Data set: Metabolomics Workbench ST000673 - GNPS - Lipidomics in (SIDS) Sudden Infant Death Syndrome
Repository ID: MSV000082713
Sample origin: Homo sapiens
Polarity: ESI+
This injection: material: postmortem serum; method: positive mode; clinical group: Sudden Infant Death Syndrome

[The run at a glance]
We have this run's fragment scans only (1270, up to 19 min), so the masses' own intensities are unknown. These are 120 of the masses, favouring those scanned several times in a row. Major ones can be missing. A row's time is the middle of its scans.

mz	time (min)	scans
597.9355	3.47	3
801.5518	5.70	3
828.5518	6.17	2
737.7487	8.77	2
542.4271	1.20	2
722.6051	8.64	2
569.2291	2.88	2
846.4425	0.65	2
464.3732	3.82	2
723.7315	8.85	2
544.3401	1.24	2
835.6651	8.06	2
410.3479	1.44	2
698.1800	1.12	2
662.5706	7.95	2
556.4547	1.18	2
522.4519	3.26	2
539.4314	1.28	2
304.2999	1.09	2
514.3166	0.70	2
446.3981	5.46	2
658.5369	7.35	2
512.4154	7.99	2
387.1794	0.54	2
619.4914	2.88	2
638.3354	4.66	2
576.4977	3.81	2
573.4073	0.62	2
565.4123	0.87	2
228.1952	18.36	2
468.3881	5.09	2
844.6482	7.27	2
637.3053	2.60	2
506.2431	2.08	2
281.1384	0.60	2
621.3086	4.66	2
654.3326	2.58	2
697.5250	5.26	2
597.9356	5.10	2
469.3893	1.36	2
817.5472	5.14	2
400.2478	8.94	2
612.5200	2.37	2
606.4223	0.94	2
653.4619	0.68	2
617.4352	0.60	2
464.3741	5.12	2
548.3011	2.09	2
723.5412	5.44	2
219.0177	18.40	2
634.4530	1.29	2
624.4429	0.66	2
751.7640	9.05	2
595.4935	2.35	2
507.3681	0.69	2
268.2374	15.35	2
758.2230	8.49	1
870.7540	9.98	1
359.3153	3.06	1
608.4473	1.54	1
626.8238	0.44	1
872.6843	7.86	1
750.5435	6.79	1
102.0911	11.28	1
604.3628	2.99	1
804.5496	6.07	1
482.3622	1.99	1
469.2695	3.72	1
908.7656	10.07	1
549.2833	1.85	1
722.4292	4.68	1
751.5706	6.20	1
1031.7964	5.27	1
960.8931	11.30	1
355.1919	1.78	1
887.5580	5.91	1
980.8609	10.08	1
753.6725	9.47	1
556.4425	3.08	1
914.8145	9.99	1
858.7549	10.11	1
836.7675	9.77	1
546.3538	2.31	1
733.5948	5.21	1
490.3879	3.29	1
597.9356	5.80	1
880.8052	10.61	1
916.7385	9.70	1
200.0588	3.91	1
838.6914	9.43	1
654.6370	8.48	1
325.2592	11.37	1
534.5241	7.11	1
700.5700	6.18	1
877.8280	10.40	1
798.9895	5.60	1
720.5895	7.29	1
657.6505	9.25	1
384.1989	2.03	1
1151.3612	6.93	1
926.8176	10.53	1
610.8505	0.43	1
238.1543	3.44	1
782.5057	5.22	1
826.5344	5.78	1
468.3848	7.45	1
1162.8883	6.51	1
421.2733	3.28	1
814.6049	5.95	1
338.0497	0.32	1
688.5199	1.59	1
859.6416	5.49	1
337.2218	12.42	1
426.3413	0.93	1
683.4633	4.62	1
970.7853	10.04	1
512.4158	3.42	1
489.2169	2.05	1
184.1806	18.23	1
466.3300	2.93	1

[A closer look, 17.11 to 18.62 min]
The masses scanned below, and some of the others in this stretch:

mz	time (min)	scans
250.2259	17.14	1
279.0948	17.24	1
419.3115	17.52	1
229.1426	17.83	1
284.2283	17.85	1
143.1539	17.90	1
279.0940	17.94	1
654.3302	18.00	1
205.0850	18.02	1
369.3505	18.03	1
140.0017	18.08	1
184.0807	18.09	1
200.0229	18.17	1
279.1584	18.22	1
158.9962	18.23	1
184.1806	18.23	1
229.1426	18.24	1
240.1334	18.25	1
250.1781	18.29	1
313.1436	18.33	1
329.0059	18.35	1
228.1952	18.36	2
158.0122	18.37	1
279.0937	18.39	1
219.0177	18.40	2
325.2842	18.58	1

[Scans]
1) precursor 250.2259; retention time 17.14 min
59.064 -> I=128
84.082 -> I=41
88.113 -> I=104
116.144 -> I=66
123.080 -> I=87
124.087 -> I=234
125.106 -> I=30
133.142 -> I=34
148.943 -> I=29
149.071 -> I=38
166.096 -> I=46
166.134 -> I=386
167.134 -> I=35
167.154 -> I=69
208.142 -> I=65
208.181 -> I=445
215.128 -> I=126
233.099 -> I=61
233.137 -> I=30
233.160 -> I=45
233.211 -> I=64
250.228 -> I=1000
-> C15H28N3+; most likely C15H27N3 as [M+H]+. No structure assigned. (p = 0.70).
Peak formulas, by exact mass: 250.228 C15H28N3+ precursor; 208.181 C12H22N3+ (loss of C3H6); 167.154 C10H19N2+ (loss of C5H9N); 166.134 C9H16N3+ (loss of C6H12); 124.087 C6H10N3+ (loss of C9H18); 123.080 C6H9N3+•; 116.144 C7H18N+ (loss of C8H10N2); 88.113 C5H14N+ (loss of C10H14N2); 84.082 C5H10N+ (loss of C10H18N2)

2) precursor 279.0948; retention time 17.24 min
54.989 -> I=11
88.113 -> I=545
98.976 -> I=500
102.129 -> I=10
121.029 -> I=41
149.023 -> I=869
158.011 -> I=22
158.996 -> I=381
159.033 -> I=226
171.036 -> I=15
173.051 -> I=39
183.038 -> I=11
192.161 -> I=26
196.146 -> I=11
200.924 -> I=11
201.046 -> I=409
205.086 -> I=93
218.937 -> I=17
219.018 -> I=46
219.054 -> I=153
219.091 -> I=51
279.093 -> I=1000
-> The ion is C18H16OP+. Some main peaks are unassigned, so the spectrum may be mixed.

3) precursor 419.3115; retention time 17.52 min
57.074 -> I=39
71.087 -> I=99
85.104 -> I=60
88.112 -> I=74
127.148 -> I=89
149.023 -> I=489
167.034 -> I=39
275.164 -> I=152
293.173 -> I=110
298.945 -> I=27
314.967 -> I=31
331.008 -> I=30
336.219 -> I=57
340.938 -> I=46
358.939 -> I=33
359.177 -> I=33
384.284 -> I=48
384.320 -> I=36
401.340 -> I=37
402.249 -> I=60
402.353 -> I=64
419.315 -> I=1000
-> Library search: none. No formula scored well. By mass alone: 127.148 C9H19+, 88.112 C5H14N+.

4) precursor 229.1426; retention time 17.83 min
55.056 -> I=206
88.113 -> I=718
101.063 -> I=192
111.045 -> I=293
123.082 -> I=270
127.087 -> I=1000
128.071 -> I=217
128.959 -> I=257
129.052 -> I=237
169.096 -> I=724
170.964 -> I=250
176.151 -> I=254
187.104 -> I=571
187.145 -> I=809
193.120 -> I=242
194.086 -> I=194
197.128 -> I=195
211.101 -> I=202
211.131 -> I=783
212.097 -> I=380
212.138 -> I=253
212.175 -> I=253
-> Ion formula probably C12H21O4+. The call may need more than this one scan.

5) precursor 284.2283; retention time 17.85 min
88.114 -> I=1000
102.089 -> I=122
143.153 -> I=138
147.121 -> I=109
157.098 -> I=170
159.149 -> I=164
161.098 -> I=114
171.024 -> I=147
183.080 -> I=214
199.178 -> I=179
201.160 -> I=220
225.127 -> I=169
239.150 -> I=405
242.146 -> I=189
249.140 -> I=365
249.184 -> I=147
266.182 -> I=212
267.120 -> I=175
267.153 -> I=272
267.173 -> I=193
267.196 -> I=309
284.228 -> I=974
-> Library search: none. No formula scored well.

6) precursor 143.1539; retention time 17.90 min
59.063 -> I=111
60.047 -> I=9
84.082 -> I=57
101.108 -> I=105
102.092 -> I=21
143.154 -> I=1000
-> C8H19N2+; most likely C8H18N2 as [M+H]+. No structure assigned.

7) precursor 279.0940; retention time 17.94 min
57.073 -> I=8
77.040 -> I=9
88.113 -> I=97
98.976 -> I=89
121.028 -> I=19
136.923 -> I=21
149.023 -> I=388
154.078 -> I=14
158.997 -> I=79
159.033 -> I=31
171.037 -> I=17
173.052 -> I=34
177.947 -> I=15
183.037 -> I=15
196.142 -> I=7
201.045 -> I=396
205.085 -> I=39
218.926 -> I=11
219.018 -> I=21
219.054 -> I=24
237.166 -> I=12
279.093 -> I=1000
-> The ion is C18H16OP+.

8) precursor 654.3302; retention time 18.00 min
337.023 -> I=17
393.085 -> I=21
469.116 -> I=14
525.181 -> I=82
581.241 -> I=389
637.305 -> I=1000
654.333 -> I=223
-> Tentatively CC(C)(C)c1ccc(OP2(=O)OCC3(CO2)COP(=O)(Oc2ccc(C(C)(C)C)cc2C(C)(C)C)OC3)c(C(C)(C)C)c1 or a related isomer (C33H50O8P2, [M+NH4]+). (p = 0.51).
Chance of each structure for C33H50O8P2 [M+NH4]+: 0.37 CC(C)(C)c1ccc(OP2(=O)OCC3(CO2)COP(=O)(Oc2ccc(C(C)(C)C)cc2C(C)(C)C)OC3)c(C(C)(C)C)c1; 0.63 other
Peak formulas, by exact mass: 654.333 C33H54NO8P2+ precursor; 637.305 C33H51O8P2+ (loss of NH3); 581.241 C29H43O8P2+ (loss of C4H11N); 525.181 C25H35O8P2+ (loss of C8H19N)

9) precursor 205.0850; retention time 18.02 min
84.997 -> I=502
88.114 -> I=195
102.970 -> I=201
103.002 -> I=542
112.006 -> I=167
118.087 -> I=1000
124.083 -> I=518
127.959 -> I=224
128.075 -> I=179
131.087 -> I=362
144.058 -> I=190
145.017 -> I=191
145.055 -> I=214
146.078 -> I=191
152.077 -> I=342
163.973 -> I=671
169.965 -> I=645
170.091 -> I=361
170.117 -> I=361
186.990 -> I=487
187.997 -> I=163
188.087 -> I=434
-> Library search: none. No formula scored well.

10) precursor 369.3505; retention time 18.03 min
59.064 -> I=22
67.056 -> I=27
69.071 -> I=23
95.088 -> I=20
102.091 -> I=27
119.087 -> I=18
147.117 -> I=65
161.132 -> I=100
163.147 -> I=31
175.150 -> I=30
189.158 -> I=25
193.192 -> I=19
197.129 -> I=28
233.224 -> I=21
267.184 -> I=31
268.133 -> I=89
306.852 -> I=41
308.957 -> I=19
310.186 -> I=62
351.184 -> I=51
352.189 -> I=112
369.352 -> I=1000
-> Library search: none. No formula scored well. By mass alone: 147.117 C11H15+.

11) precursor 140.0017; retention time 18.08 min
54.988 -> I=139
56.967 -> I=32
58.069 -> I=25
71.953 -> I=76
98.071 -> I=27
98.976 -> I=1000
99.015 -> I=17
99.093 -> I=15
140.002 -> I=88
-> Reads as inorganic or metal-containing ion. (p = 0.80)

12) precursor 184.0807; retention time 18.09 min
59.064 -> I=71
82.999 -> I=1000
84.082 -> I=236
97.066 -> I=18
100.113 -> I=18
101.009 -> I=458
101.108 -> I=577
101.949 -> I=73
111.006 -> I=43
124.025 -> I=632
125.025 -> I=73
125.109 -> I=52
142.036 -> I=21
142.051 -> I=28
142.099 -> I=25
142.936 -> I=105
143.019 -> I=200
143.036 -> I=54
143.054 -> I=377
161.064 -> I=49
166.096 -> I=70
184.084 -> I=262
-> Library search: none. No formula scored well. By mass alone: 84.082 C5H10N+.

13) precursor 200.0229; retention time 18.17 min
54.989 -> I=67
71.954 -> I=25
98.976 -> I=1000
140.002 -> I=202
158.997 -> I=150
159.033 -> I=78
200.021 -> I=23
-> Likely calcium adduct ion: CaC6H10NO4+. (p = 0.80)

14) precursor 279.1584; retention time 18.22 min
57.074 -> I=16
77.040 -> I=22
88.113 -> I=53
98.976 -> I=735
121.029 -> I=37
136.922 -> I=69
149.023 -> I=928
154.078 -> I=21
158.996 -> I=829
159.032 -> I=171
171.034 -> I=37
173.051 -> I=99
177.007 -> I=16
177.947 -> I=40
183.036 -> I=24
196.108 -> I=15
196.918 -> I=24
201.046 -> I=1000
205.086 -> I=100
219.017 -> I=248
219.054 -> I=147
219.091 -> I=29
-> Likely calcium adduct ion: CaC10H27N2O4+. (p = 0.73)

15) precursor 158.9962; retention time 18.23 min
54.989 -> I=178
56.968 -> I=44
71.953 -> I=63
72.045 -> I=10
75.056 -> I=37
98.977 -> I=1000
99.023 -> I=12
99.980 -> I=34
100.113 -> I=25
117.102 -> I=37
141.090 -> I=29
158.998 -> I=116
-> Reads as inorganic or metal-containing ion. (p = 0.80)

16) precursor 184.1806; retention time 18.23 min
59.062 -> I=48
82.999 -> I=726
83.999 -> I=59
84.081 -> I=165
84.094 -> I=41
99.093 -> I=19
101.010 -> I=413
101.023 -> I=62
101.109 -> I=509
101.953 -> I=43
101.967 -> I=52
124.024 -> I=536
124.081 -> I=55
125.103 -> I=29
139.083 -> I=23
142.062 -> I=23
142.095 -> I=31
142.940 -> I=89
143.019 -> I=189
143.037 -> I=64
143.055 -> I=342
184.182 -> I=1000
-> Ion formula probably C10H22N3+. Another ion of the same compound would help confirm this.

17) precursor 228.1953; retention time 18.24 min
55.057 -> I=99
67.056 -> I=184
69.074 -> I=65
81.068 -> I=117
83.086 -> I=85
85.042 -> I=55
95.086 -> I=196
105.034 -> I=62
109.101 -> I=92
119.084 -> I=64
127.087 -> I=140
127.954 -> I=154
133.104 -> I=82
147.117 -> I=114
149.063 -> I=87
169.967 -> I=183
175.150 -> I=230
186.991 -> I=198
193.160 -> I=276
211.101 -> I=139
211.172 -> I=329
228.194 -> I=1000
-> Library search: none. No formula scored well. By mass alone: 109.101 C8H13+, 95.086 C7H11+, 83.086 C6H11+.

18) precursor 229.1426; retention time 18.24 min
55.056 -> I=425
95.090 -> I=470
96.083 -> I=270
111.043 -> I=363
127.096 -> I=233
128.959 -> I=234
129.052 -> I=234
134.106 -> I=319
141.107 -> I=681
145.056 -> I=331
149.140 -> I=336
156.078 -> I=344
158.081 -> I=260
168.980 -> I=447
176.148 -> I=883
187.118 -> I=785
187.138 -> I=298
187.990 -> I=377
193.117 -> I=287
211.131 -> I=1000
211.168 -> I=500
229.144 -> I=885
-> Ion formula probably C12H21O4+. The call may need more than this one scan.

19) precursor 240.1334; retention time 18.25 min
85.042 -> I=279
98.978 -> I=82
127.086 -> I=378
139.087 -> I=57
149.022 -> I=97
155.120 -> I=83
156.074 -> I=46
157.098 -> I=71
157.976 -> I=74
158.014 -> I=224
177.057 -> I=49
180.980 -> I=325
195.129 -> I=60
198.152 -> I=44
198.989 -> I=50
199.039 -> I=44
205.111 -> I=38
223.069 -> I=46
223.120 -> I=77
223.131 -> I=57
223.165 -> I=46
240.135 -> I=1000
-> Ion formula probably C11H18N3O3+. This scan alone may not settle the call.

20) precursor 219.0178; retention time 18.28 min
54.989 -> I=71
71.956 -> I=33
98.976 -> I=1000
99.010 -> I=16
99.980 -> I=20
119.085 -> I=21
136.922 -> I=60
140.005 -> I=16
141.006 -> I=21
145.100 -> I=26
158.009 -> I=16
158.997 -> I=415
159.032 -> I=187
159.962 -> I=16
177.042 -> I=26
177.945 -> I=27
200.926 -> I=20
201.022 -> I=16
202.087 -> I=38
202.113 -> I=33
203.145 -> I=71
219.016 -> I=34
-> Reads as metal adduct ion. (p = 0.66)

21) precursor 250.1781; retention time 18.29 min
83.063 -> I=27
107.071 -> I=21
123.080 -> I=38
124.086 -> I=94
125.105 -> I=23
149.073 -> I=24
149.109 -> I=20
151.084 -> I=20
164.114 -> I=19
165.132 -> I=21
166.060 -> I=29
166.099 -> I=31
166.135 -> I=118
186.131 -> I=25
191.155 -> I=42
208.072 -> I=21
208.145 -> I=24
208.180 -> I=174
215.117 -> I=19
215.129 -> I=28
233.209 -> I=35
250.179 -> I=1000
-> The ion is C13H25NNaO2+. Another ion of the same compound would help confirm this. (p = 0.90).
Peak formulas, by exact mass: 250.179 C13H25NNaO2+ precursor; 123.080 C8H11O+

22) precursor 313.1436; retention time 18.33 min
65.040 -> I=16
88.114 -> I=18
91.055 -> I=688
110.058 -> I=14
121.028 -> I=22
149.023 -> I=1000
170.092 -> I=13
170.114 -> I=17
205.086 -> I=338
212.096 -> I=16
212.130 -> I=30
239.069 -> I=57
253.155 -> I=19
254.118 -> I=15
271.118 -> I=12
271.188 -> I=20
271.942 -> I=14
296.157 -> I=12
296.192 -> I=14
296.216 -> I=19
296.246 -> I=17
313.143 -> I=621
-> [M+H]+ of C19H20O4; probably Benzyl butyl phthalate, CCCCOC(=O)c1ccccc1C(=O)OCc1ccccc1 or a near isomer. (p = 0.81). Likely class: Benzene and substituted derivatives.
Chance of each structure for C19H20O4 [M+H]+: 0.45 Benzyl butyl phthalate, CCCCOC(=O)c1ccccc1C(=O)OCc1ccccc1; 0.55 other
Peak formulas, by exact mass: 313.143 C19H21O4+ precursor; 239.069 C15H11O3+ (loss of C4H10O); 205.086 C12H13O3+ (loss of C7H8O); 149.023 C8H5O3+ (loss of C11H16O); 91.055 C7H7+

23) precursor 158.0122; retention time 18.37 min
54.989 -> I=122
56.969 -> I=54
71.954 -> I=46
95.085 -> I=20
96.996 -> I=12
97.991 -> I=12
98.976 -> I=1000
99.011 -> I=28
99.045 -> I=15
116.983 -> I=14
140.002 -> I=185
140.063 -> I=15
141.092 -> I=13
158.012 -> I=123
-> Reads as inorganic or metal-containing ion. (p = 0.80)

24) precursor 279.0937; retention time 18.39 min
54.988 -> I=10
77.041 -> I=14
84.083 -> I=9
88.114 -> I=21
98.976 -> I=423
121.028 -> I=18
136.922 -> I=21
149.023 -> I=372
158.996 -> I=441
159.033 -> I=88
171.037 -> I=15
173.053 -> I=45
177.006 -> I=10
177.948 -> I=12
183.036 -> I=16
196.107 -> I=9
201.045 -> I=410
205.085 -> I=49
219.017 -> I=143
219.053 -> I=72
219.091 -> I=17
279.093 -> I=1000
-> The ion is C18H16OP+.

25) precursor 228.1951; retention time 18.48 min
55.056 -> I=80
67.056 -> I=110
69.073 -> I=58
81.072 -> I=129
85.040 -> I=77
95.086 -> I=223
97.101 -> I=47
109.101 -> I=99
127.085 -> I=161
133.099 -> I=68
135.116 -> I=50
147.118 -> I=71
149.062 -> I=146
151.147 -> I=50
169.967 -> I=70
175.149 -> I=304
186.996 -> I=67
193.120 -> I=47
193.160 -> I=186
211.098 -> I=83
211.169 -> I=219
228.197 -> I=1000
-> C13H26NO2+; most likely C13H25NO2 as [M+H]+. No structure assigned.

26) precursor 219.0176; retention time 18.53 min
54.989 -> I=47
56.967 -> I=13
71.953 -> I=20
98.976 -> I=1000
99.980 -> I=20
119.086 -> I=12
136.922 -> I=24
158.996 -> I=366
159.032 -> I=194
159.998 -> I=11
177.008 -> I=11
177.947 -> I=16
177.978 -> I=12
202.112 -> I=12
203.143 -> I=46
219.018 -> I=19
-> Reads as metal adduct ion. (p = 0.66)

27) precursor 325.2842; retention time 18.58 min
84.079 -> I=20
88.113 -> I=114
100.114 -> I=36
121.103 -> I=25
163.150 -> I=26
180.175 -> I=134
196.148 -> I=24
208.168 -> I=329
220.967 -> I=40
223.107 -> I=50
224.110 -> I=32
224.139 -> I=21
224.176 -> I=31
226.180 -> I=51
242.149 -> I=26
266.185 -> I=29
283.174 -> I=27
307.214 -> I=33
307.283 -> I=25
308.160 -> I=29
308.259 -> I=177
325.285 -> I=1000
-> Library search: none. No formula scored well. Losses from the precursor: NH3 to 308.259. By mass alone: 88.113 C5H14N+.

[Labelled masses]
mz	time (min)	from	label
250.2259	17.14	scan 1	probably C15H27N3 [M+H]+
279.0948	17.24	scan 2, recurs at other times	probably C18H16OP+ (the spectrum may be mixed) (perhaps background, or a peak's tail)
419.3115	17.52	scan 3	not assigned
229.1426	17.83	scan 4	tentatively C12H21O4+
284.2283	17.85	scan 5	not assigned
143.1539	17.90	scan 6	probably C8H18N2 [M+H]+
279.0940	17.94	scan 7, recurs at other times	probably C18H16OP+ (perhaps background, or a peak's tail)
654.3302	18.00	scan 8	tentatively CC(C)(C)c1ccc(OP2(=O)OCC3(CO2)COP(=O)(Oc2ccc(C(C)(C)C)cc2C(C)(C)C)OC3)c(C(C)(C)C)c1 or an isomer, C33H50O8P2 [M+NH4]+, usually a lab contaminant
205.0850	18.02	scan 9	not assigned
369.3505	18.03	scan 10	not assigned
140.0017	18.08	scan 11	probably an inorganic or metal-containing ion
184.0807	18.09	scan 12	not assigned
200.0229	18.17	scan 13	probably a calcium adduct ion
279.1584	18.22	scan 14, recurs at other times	probably a calcium adduct ion (perhaps background, or a peak's tail)
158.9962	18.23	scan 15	probably an inorganic or metal-containing ion
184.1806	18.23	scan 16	tentatively C10H22N3+
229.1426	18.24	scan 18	tentatively C12H21O4+
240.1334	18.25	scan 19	tentatively C11H18N3O3+
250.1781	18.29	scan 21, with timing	probably [M+Na]+ of the molecule that gives 228.1952 (C13H25NO2)
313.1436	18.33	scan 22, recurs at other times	likely Benzyl butyl phthalate or an isomer, C19H20O4 [M+H]+, usually a lab contaminant (perhaps background, or a peak's tail)
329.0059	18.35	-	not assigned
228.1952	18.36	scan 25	probably C13H25NO2 [M+H]+
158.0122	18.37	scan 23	probably an inorganic or metal-containing ion
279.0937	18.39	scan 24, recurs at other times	probably C18H16OP+ (perhaps background, or a peak's tail)
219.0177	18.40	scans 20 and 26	probably a metal adduct ion
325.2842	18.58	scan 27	not assigned

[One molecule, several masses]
- At 18.36 min, 2 masses probably come from one molecule, C13H25NO2: 228.1952 [M+H]+ and 250.1781 [M+Na]+.